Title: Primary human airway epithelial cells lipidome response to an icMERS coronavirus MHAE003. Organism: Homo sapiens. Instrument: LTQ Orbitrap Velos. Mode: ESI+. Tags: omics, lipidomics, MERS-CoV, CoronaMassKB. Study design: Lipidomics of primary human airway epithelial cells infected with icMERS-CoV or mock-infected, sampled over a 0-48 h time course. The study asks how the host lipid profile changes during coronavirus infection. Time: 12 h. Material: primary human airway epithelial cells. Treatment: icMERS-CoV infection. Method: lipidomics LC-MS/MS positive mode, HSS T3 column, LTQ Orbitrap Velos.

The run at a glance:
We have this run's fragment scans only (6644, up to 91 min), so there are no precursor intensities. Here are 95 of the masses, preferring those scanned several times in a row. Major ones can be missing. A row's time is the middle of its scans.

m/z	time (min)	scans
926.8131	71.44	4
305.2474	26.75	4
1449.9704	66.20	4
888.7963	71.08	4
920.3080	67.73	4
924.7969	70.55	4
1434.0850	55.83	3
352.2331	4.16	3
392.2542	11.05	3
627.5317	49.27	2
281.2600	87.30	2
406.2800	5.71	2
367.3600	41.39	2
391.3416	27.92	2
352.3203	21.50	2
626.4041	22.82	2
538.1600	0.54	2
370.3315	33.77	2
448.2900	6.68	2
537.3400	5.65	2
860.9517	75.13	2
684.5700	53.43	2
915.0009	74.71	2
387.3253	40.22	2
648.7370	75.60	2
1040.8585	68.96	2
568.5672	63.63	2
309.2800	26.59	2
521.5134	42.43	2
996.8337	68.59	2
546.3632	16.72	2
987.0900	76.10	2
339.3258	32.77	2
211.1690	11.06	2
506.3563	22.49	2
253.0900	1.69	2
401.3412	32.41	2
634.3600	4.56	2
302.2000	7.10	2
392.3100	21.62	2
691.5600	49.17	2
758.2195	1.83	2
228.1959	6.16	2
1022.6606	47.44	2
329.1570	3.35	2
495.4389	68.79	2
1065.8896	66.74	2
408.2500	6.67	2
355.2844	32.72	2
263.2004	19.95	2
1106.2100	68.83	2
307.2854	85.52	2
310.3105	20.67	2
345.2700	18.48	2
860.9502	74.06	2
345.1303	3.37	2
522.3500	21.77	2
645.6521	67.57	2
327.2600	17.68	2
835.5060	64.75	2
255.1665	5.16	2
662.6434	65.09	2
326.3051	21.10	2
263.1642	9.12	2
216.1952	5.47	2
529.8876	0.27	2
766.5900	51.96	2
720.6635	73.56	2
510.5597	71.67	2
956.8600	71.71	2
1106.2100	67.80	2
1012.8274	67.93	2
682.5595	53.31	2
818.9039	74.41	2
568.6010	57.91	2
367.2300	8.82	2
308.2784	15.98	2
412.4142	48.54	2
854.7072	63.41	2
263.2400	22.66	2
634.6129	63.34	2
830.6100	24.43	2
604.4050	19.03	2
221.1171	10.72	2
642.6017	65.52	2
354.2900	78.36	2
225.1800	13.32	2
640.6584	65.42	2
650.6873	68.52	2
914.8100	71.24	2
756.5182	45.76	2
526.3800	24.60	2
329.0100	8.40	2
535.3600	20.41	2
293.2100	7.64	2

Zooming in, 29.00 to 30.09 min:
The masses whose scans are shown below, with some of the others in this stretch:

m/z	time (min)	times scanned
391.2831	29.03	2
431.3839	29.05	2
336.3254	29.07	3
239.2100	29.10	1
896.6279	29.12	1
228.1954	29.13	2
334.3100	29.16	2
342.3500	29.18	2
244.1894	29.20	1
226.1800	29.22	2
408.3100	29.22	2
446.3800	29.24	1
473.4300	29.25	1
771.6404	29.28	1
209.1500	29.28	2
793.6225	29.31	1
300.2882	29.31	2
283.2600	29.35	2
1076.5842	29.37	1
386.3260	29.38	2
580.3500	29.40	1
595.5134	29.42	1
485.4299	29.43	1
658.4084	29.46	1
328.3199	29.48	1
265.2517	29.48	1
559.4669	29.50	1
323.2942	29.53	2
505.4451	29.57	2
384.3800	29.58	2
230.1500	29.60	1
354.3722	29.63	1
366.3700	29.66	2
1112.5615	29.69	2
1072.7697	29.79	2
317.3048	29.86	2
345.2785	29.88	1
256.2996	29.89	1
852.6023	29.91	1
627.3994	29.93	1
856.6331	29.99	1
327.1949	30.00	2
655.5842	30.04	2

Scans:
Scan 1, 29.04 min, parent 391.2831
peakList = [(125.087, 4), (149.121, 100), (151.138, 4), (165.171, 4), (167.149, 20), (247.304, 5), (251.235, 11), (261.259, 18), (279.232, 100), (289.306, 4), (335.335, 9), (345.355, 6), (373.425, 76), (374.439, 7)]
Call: Best ion formula, uncertain: C24H39O4+.

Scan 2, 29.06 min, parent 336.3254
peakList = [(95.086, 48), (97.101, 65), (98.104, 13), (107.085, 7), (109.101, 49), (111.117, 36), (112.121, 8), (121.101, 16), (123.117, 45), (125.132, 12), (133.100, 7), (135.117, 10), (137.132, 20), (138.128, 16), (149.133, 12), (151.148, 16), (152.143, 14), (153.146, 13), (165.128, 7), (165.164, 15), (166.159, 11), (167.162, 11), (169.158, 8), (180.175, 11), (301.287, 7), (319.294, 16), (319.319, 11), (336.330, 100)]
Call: Ranked ion formulas (unconfirmed): C22H42NO+, score 0.61. If right, neutral C22H41NO, [M+H]+. Assuming C22H42NO+: assigned ions: 301.287 C22H37+, 180.175 C12H22N+, 169.158 C11H21O+, 166.159 C11H20N+, 165.164 C12H21+, 165.128 C11H17O+, 152.143 C10H18N+, 151.148 C11H19+, 149.133 C11H17+, 138.128 C9H16N+, 137.132 C10H17+, 135.117 C10H15+, 133.100 C10H13+, 125.132 C9H17+, 123.117 C9H15+, 121.101 C9H13+, 111.117 C8H15+, 109.101 C8H13+, 107.085 C8H11+, 97.101 C7H13+, 95.086 C7H11+. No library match. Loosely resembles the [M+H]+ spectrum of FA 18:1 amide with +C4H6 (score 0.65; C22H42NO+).

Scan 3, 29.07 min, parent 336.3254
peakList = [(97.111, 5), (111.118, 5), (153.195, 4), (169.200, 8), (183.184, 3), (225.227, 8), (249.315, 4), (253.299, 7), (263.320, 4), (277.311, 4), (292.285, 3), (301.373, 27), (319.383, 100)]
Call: The ion is C22H42NO+. A better scan would help confirm this. Much of the strong signal is not assigned to this ion.

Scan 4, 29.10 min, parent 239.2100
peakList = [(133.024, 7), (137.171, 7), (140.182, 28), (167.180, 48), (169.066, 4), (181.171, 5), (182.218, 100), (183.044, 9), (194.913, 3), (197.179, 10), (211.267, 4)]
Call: Best ion formula, uncertain: C14H27N2O+. A better scan would help confirm this. Much of the strong signal is not assigned to this ion.

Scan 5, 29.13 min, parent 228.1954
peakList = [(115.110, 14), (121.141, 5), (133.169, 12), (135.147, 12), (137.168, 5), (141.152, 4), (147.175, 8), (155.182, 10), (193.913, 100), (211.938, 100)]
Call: The ion is C13H26NO2+. Much of the strong signal is not assigned to this ion.

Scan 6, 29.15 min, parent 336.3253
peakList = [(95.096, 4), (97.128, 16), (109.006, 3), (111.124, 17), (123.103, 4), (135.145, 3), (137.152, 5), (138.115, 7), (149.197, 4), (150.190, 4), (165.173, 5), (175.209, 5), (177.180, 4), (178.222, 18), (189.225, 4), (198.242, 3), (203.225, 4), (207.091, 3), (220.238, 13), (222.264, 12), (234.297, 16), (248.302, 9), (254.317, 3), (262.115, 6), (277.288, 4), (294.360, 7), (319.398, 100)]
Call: Best ion formula, uncertain: C22H42NO+. A better scan would help confirm this. Much of the strong signal is not assigned to this ion.

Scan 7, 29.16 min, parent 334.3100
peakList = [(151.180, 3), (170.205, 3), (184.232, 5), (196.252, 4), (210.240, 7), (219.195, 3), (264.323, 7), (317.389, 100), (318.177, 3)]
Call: The ion is C22H40NO+. A better scan would help confirm this. Much of the strong signal is not assigned to this ion.

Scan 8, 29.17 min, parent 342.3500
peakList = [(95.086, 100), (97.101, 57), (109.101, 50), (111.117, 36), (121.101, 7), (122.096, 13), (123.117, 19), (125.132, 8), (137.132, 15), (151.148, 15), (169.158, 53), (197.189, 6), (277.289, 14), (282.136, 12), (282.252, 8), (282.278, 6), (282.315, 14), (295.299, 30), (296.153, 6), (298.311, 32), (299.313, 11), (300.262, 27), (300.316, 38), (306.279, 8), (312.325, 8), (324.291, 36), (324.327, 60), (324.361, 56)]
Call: Small ions: 137.132 C10H17+, 125.132 C9H17+, 123.117 C9H15+, 122.096 C8H12N+, 121.101 C9H13+, 111.117 C8H15+, 109.101 C8H13+, 97.101 C7H13+, 95.086 C7H11+. No confident formula. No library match.

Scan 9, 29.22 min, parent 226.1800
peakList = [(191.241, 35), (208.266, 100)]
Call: The ion is C13H24NO2+. A better scan would help confirm this. Much of the strong signal is not assigned to this ion.

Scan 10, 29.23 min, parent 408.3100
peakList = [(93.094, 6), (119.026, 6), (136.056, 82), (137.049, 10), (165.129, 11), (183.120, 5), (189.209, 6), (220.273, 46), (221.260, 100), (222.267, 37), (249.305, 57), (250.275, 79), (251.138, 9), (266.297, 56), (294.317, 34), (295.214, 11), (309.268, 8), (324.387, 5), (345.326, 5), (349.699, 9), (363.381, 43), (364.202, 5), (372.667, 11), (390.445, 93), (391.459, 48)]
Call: Best ion formula, uncertain: C24H42NO4+. Much of the strong signal is not assigned to this ion.

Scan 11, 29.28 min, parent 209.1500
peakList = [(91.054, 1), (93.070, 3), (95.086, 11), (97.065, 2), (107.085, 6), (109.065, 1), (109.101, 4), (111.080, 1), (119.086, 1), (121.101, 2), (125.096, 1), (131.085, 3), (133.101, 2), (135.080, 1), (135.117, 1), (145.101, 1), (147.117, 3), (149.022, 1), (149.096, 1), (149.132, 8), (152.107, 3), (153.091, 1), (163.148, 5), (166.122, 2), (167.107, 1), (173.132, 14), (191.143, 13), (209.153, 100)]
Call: No confident formula. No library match.

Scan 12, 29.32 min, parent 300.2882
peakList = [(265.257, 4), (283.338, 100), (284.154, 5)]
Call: Best ion formula, uncertain: C18H38NO2+. Much of the strong signal is not assigned to this ion.

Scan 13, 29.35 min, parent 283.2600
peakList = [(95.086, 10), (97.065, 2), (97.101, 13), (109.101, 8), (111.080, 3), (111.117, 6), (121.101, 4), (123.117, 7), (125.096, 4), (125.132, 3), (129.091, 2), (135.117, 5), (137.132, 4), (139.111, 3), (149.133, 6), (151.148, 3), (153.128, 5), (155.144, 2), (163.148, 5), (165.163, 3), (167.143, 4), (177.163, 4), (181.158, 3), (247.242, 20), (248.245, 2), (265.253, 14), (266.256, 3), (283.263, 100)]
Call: No confident formula. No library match.

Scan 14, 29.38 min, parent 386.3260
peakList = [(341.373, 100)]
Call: Best ion formula, uncertain: C22H44NO4+. Much of the strong signal is not assigned to this ion.

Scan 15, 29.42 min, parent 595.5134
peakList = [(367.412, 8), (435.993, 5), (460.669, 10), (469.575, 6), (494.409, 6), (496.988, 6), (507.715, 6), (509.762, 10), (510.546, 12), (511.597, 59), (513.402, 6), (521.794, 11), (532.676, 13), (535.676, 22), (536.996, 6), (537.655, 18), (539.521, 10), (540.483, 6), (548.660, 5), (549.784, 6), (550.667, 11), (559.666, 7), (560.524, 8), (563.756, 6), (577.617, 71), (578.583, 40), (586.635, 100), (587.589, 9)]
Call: Reads as inorganic or metal-containing ion.

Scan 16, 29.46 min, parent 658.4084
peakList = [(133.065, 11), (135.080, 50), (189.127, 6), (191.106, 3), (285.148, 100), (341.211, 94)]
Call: Likely formula C41H52O6 ([M+NH4]+, ion C41H56NO6+).
Chance of each structure for C41H52O6 [M+NH4]+:
CC(C)(C)c1ccc(OCC(O)COc2ccc(C(C)(C)c3ccc(OCC(O)COc4ccc(C(C)(C)C)cc4)cc3)cc2)cc1 (in silico) (0.22)
something else (0.78)
Peaks:
133.065: C9H9O+
135.080: C9H11O+
189.127: C13H17O+
285.148: C18H21O3+
341.211: C22H29O3+

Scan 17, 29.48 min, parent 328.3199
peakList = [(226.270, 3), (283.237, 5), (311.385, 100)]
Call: The ion is C20H42NO2+. Much of the strong signal is not assigned to this ion.

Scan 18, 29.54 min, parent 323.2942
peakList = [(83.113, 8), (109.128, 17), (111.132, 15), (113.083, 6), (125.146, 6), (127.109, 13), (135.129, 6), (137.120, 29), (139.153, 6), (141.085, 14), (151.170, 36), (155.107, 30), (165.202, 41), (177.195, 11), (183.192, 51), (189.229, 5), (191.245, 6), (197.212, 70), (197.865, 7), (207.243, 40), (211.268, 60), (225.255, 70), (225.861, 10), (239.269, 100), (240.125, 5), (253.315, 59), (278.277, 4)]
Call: The ion is C21H39O2+. A better scan would help confirm this. Much of the strong signal is not assigned to this ion.

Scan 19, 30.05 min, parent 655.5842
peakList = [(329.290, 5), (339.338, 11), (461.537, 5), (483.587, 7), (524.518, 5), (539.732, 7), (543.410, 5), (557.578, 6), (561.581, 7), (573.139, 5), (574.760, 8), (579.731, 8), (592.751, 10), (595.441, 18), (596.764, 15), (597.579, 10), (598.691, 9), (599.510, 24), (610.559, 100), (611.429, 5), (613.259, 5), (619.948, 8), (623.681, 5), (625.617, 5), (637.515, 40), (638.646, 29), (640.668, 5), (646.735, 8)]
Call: Reads as inorganic or metal-containing ion.

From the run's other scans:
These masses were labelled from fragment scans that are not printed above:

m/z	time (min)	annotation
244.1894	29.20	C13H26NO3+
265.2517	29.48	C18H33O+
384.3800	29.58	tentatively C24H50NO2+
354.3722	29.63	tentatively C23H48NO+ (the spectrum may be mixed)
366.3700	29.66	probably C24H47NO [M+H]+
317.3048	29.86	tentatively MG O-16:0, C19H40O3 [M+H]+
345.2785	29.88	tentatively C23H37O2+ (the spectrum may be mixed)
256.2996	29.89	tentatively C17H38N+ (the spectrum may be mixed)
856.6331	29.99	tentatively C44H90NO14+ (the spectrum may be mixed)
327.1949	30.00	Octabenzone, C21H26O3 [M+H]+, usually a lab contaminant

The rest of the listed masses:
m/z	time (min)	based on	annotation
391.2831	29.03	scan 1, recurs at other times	tentatively C24H39O4+ (perhaps background, or a peak's tail)
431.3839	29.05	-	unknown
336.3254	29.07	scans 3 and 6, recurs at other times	probably C22H42NO+ (the spectrum may be mixed) (perhaps background, or a peak's tail)
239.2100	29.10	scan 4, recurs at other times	tentatively C14H27N2O+ (the spectrum may be mixed) (perhaps background, or a peak's tail)
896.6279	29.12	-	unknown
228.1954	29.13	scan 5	probably C13H26NO2+ (the spectrum may be mixed)
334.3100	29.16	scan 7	probably C22H40NO+ (the spectrum may be mixed)
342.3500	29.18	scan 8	unknown
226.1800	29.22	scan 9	probably C13H24NO2+ (the spectrum may be mixed)
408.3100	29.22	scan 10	tentatively C24H42NO4+ (the spectrum may be mixed)
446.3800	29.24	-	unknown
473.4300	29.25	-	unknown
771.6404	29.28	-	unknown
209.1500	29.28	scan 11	unknown
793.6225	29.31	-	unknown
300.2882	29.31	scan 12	tentatively C18H38NO2+ (the spectrum may be mixed)
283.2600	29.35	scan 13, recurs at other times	unknown (perhaps background, or a peak's tail)
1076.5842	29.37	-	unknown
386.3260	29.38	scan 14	tentatively C22H44NO4+ (the spectrum may be mixed)
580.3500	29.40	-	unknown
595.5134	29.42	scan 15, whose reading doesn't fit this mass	unknown
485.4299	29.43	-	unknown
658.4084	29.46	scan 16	probably C41H52O6 [M+NH4]+
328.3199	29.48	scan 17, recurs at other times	probably C20H42NO2+ (the spectrum may be mixed) (perhaps background, or a peak's tail)
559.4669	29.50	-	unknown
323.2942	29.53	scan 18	probably C21H39O2+ (the spectrum may be mixed)
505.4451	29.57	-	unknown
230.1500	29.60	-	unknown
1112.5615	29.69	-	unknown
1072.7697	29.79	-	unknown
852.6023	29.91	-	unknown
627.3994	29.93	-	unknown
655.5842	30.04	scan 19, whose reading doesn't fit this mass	unknown